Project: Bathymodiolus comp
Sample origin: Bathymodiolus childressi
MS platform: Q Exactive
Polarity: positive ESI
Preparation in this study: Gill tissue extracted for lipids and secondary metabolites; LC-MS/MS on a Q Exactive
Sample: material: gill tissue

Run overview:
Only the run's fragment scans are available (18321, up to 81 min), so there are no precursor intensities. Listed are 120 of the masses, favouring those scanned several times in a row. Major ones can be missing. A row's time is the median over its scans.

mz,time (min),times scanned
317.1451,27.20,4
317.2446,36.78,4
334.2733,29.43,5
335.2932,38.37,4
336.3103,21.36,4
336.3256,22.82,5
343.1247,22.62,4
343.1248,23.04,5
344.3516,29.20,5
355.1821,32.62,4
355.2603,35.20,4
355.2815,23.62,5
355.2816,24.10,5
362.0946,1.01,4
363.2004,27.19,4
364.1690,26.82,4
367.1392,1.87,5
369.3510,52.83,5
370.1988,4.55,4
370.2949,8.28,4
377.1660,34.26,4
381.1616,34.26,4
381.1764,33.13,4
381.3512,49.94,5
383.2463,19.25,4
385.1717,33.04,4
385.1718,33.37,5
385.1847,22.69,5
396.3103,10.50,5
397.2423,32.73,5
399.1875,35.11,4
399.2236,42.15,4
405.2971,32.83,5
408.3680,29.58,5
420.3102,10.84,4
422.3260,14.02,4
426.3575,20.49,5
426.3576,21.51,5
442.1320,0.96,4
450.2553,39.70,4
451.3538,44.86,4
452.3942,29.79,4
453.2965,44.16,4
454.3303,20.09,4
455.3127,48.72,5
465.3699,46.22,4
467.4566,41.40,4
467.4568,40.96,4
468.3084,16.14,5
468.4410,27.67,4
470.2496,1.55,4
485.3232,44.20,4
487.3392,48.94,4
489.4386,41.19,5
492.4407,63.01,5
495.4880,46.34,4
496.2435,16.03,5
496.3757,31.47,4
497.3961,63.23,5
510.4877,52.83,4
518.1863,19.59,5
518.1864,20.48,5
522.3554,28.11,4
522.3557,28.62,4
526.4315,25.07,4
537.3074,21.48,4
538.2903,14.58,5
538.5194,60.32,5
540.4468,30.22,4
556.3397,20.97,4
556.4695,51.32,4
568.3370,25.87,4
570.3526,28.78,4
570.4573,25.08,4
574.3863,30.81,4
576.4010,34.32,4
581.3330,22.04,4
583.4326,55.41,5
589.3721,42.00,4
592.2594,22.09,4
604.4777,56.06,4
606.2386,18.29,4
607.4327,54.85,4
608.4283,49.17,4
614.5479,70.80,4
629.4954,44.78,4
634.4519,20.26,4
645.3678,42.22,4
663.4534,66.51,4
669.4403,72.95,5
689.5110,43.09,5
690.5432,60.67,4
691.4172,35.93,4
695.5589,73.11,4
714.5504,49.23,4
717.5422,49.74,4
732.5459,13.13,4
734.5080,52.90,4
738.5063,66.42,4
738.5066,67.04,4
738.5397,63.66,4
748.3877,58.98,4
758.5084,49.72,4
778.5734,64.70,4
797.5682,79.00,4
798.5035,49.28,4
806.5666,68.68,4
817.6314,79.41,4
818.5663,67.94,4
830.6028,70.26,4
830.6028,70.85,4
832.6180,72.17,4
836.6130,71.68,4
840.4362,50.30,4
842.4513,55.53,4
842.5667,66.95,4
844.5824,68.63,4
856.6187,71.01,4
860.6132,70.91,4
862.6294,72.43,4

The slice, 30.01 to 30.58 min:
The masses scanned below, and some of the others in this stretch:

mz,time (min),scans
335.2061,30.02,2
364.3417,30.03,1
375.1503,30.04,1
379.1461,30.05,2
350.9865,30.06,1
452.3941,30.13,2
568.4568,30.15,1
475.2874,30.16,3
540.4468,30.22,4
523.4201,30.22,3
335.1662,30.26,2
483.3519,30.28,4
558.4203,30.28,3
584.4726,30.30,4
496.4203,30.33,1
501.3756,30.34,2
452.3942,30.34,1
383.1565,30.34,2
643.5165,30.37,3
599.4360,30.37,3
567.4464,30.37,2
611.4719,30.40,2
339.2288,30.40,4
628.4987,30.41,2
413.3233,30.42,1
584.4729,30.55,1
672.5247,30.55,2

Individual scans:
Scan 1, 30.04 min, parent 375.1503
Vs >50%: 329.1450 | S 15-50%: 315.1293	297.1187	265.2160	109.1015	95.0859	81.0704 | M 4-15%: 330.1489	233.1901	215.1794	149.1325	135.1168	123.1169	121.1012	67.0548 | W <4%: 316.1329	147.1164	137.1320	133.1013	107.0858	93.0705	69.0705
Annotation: Mass differences fit CH2O2 to 329.1450, C2H4O2 to 315.1293. Fragments with one fitting formula: 123.1169 C9H15+, 109.1015 C8H13+, 95.0859 C7H11+, 81.0704 C6H9+, 67.0548 C5H7+. Candidate ion formulas, none certain: C17H28ClN2O3S+, score 0.22.

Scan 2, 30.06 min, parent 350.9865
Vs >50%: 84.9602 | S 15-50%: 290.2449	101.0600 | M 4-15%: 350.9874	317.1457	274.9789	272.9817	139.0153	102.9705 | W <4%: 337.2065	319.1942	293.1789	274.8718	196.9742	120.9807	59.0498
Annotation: Tentatively Tris(1-chloro-2-propyl)phosphate, CC(CCl)OP(=O)(OC(C)CCl)OC(C)CCl or a related isomer (C9H18Cl3O4P, [M+Na]+). The selected precursor is its M+2 isotope peak.

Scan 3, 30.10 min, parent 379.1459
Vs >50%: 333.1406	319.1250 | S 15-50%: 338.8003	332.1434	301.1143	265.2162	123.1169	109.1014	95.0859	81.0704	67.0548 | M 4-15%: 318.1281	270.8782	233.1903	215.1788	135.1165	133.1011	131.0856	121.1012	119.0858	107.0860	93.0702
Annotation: Mass differences fit CH2O2 to 333.1406, C2H4O2 to 319.1250. Fragments with one fitting formula: 123.1169 C9H15+, 109.1014 C8H13+, 95.0859 C7H11+, 81.0704 C6H9+, 67.0548 C5H7+.

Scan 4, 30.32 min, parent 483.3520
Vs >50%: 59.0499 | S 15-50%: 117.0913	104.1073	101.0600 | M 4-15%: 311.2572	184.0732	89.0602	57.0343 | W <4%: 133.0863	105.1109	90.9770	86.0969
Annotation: Peaks explained: 117.0913 C6H13O2+, 101.0600 C5H9O2+, 89.0602 C4H9O2+, 59.0499 C3H7O+. Tentatively CC(O)COC(C)COC(C)COC(C)COCC(C)OCC(C)OCC(C)OCC(C)O or a related isomer (C24H50O9, [M+H]+). Class: Organooxygen compounds.

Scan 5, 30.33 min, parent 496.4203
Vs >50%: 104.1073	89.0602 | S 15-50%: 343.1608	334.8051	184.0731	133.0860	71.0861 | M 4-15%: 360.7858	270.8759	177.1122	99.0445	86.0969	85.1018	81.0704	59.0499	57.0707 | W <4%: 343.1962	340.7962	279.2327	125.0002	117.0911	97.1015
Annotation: Fragments with one fitting formula: 133.0860 C6H13O3+, 104.1073 C5H14NO+, 89.0602 C4H9O2+, 85.1018 C6H13+, 71.0861 C5H11+. Often a marker: 133.0860 (polyethylene glycol unit), 104.1073 (choline), 89.0602 (polyethylene glycol unit); isomers are possible.

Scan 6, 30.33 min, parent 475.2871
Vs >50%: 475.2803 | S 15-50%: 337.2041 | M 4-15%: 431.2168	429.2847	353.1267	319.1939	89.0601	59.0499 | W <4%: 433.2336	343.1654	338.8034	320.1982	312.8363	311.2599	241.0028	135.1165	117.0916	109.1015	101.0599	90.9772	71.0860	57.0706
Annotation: Fragments with one fitting formula: 117.0916 C6H13O2+, 101.0599 C5H9O2+, 89.0601 C4H9O2+, 71.0860 C5H11+, 59.0499 C3H7O+. Often a marker: 89.0601 (polyethylene glycol unit); isomers are possible.

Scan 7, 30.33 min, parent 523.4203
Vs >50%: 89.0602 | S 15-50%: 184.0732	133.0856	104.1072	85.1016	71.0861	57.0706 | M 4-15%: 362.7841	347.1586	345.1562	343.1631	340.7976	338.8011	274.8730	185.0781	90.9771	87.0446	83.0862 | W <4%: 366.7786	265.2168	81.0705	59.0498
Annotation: Fragments with one fitting formula: 104.1072 C5H14NO+, 89.0602 C4H9O2+, 85.1016 C6H13+, 83.0862 C6H11+, 71.0861 C5H11+. Often a marker: 104.1072 (choline), 89.0602 (polyethylene glycol unit); isomers are possible.

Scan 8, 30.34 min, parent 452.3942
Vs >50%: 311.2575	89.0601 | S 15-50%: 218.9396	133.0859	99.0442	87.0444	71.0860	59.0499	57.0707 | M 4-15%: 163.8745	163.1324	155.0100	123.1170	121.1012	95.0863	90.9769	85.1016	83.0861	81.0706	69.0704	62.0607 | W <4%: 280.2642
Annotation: Peaks explained: 71.0860 C5H11+, 59.0499 C3H7O+, 57.0707 C4H9+. Ion C24H54NO6+, likely [M+NH4]+ of C24H50O6; structure open.
Structure candidates for C24H50O6 [M+NH4]+, most likely first: CCCCCCCCCCCCCCOCCOCCOCCOCCOCCO (0.43); something else (0.57)

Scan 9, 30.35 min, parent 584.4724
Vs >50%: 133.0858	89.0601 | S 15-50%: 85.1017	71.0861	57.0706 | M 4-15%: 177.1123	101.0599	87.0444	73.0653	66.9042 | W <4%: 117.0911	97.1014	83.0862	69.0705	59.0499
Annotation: Assigned product ions: 133.0858 C6H13O3+, 89.0601 C4H9O2+. Tentatively CCCCCCCCCCCCCCOCCOCCOCCOCCOCCOCCOCCOCCO or a related isomer (C30H62O9, [M+NH4]+). Class: Organooxygen compounds.

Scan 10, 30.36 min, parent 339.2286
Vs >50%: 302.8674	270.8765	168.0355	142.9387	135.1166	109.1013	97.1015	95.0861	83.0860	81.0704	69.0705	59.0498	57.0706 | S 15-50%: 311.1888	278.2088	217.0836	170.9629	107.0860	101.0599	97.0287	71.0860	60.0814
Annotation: Fragments with one fitting formula: 95.0861 C7H11+, 83.0860 C6H11+, 69.0705 C5H9+, 59.0498 C3H7O+, 57.0706 C4H9+.

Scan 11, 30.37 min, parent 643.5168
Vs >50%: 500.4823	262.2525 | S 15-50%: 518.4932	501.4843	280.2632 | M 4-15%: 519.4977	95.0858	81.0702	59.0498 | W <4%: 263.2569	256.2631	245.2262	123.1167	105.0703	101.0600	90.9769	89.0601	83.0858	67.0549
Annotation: Fragment formulas: 518.4932 C34H64NO2+, 500.4823 C34H62NO+, 280.2632 C18H34NO+, 95.0858 C7H11+, 81.0702 C6H9+, 59.0498 C3H7O+. Tentatively CCCCCCCCCC=CCCC=CC(O)C(COP(=O)(O)CCN)NC(=O)CCCCCCCCCCCCCCC or a related isomer (C36H71N2O5P, [M+H]+). Class: Sphingolipids.
Structure candidates for C36H71N2O5P [M+H]+, most likely first: CCCCCCCCCC=CCCC=CC(O)C(COP(=O)(O)CCN)NC(=O)CCCCCCCCCCCCCCC (0.38); something else (0.62)

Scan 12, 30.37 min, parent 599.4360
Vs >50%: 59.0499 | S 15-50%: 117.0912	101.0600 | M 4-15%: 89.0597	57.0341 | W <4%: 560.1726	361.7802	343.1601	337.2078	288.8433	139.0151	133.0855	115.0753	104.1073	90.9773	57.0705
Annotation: Fragments: 117.0912 C6H13O2+, 101.0600 C5H9O2+, 89.0597 C4H9O2+, 59.0499 C3H7O+, 57.0341 C3H5O+. Tentatively CC(O)COC(C)COC(C)COC(C)COC(C)COCC(C)OCC(C)OCC(C)OCC(C)OCC(C)O or a related isomer (C30H62O11, [M+H]+). Class: Organooxygen compounds.

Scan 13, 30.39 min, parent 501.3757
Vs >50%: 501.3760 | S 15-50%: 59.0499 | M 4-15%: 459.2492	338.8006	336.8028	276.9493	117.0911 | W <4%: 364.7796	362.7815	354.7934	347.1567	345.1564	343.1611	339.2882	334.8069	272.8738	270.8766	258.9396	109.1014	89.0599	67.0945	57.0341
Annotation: Ion formula probably C26H54NaO7+. This ion alone may not settle the call.

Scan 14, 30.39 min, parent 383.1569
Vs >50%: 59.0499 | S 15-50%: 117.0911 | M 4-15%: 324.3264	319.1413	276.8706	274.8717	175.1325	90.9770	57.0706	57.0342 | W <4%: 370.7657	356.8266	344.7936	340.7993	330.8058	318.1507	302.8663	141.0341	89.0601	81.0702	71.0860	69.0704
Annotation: Fragments with one fitting formula: 117.0911 C6H13O2+, 59.0499 C3H7O+, 57.0706 C4H9+, 57.0342 C3H5O+.

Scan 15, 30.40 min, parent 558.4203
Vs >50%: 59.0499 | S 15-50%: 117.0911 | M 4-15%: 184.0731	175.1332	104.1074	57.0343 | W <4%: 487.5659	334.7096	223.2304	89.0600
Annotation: Fragment formulas: 175.1332 C9H19O3+, 117.0911 C6H13O2+, 59.0499 C3H7O+, 57.0343 C3H5O+. [M+NH4]+ of C27H56O10; best candidate, uncertain: PPG (9), CC(O)COC(C)COC(C)COC(C)COC(C)COC(C)COC(C)COC(C)COC(C)CO. Class: Organooxygen compounds.
Structure candidates for C27H56O10 [M+NH4]+, most likely first: PPG (9), CC(O)COC(C)COC(C)COC(C)COC(C)COC(C)COC(C)COC(C)COC(C)CO (0.58); something else (0.42)

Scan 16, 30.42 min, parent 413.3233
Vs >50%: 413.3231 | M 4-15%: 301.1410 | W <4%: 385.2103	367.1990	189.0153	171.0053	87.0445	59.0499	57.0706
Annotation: Ion formula probably C22H46NaO5+. This ion alone may not settle the call.

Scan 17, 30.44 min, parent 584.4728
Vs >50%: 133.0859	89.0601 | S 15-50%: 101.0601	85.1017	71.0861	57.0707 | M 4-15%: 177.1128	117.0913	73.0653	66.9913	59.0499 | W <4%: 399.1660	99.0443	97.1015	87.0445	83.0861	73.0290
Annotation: Tentatively CCCCCCCCCCCCCCOCCOCCOCCOCCOCCOCCOCCOCCO or a related isomer (C30H62O9, [M+NH4]+). Class: Organooxygen compounds.

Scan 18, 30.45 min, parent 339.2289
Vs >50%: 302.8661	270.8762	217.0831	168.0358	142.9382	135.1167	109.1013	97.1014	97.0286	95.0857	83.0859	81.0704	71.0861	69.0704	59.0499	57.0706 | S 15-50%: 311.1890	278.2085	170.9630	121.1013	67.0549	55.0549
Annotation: Fragments with one fitting formula: 135.1167 C10H15+, 109.1013 C8H13+, 95.0857 C7H11+, 83.0859 C6H11+, 57.0706 C4H9+.

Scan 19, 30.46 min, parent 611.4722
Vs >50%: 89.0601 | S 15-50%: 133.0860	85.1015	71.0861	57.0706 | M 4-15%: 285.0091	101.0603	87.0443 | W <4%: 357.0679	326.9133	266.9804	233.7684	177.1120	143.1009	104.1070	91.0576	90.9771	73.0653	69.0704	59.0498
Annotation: Tentatively CCCCCCCCCCCCCCOCCOCCOCCOCCOCCOCCOCCOCCOCCO or a related isomer (C32H66O10, [M+H]+). Class: Organooxygen compounds.

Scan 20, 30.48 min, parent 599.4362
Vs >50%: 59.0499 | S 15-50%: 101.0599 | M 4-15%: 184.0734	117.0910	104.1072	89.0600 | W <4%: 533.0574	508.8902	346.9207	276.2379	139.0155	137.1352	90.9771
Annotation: Fragments: 117.0910 C6H13O2+, 101.0599 C5H9O2+, 89.0600 C4H9O2+, 59.0499 C3H7O+. Tentatively CC(O)COC(C)COC(C)COC(C)COC(C)COCC(C)OCC(C)OCC(C)OCC(C)OCC(C)O or a related isomer (C30H62O11, [M+H]+). Class: Organooxygen compounds.

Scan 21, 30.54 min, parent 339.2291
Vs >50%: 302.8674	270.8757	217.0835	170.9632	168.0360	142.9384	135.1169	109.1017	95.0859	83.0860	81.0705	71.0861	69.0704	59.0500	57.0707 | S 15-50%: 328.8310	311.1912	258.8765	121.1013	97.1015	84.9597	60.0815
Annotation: Fragments with one fitting formula: 135.1169 C10H15+, 95.0859 C7H11+, 83.0860 C6H11+, 81.0705 C6H9+, 69.0704 C5H9+.

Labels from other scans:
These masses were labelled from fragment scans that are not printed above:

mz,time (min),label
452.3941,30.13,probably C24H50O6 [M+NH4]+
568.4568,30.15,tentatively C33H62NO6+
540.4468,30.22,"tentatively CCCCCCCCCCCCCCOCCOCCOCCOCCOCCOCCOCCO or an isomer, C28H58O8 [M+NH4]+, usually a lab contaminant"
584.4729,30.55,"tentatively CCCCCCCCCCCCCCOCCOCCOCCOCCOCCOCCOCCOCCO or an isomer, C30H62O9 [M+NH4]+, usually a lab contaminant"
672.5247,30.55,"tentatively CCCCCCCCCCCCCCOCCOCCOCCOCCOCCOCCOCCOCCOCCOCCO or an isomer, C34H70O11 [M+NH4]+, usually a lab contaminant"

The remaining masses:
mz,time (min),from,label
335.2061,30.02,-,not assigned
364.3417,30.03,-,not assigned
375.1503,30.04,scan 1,not assigned
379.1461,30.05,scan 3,not assigned
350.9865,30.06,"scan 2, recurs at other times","perhaps an isotope peak of C9H18Cl3NaO4P+ (perhaps background, or a peak's tail)"
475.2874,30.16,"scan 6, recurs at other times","not assigned (perhaps background, or a peak's tail)"
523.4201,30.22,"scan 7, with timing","probably [M+H]+ of the molecule that gives 540.4468 (tentatively CCCCCCCCCCCCCCOCCOCCOCCOCCOCCOCCOCCO or an isomer), usually a lab contaminant"
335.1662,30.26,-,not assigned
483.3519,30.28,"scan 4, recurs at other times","tentatively CC(O)COC(C)COC(C)COC(C)COCC(C)OCC(C)OCC(C)OCC(C)O or an isomer, C24H50O9 [M+H]+ (perhaps background, or a peak's tail)"
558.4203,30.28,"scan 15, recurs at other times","tentatively PPG (9), C27H56O10 [M+NH4]+, usually a lab contaminant (perhaps background, or a peak's tail)"
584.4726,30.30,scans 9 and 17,"tentatively CCCCCCCCCCCCCCOCCOCCOCCOCCOCCOCCOCCOCCO or an isomer, C30H62O9 [M+NH4]+, usually a lab contaminant"
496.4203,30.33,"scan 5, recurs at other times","not assigned (perhaps background, or a peak's tail)"
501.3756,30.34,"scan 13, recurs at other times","tentatively C26H54NaO7+ (perhaps background, or a peak's tail)"
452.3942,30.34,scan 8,probably C24H50O6 [M+NH4]+
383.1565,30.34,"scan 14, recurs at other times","not assigned (perhaps background, or a peak's tail)"
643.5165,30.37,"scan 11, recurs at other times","tentatively CCCCCCCCCC=CCCC=CC(O)C(COP(=O)(O)CCN)NC(=O)CCCCCCCCCCCCCCC or an isomer, C36H71N2O5P [M+H]+ (perhaps background, or a peak's tail)"
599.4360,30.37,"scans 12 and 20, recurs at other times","tentatively CC(O)COC(C)COC(C)COC(C)COC(C)COCC(C)OCC(C)OCC(C)OCC(C)OCC(C)O or an isomer, C30H62O11 [M+H]+, usually a lab contaminant (perhaps background, or a peak's tail)"
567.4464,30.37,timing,"probably [M+H]+ of the molecule that gives 584.4726 (tentatively CCCCCCCCCCCCCCOCCOCCOCCOCCOCCOCCOCCOCCO or an isomer), usually a lab contaminant"
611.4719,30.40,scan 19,"tentatively CCCCCCCCCCCCCCOCCOCCOCCOCCOCCOCCOCCOCCOCCO or an isomer, C32H66O10 [M+H]+, usually a lab contaminant"
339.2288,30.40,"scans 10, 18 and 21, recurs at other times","not assigned (perhaps background, or a peak's tail)"
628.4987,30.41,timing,"probably [M+NH4]+ of the molecule that gives 611.4719 (tentatively CCCCCCCCCCCCCCOCCOCCOCCOCCOCCOCCOCCOCCOCCO or an isomer), usually a lab contaminant"
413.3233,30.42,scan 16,tentatively C22H46NaO5+

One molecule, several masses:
- At 30.22 min, 2 masses probably come from one molecule, tentatively CCCCCCCCCCCCCCOCCOCCOCCOCCOCCOCCOCCO or an isomer (C28H58O8), usually a lab contaminant: 540.4468 [M+NH4]+ and 523.4201 [M+H]+.
- At 30.30 min, 2 masses probably come from one molecule, tentatively CCCCCCCCCCCCCCOCCOCCOCCOCCOCCOCCOCCOCCO or an isomer (C30H62O9), usually a lab contaminant: 584.4726 [M+NH4]+ and 567.4464 [M+H]+.
- At 30.40 min, 2 masses probably come from one molecule, tentatively CCCCCCCCCCCCCCOCCOCCOCCOCCOCCOCCOCCOCCOCCO or an isomer (C32H66O10), usually a lab contaminant: 611.4719 [M+H]+ and 628.4987 [M+NH4]+.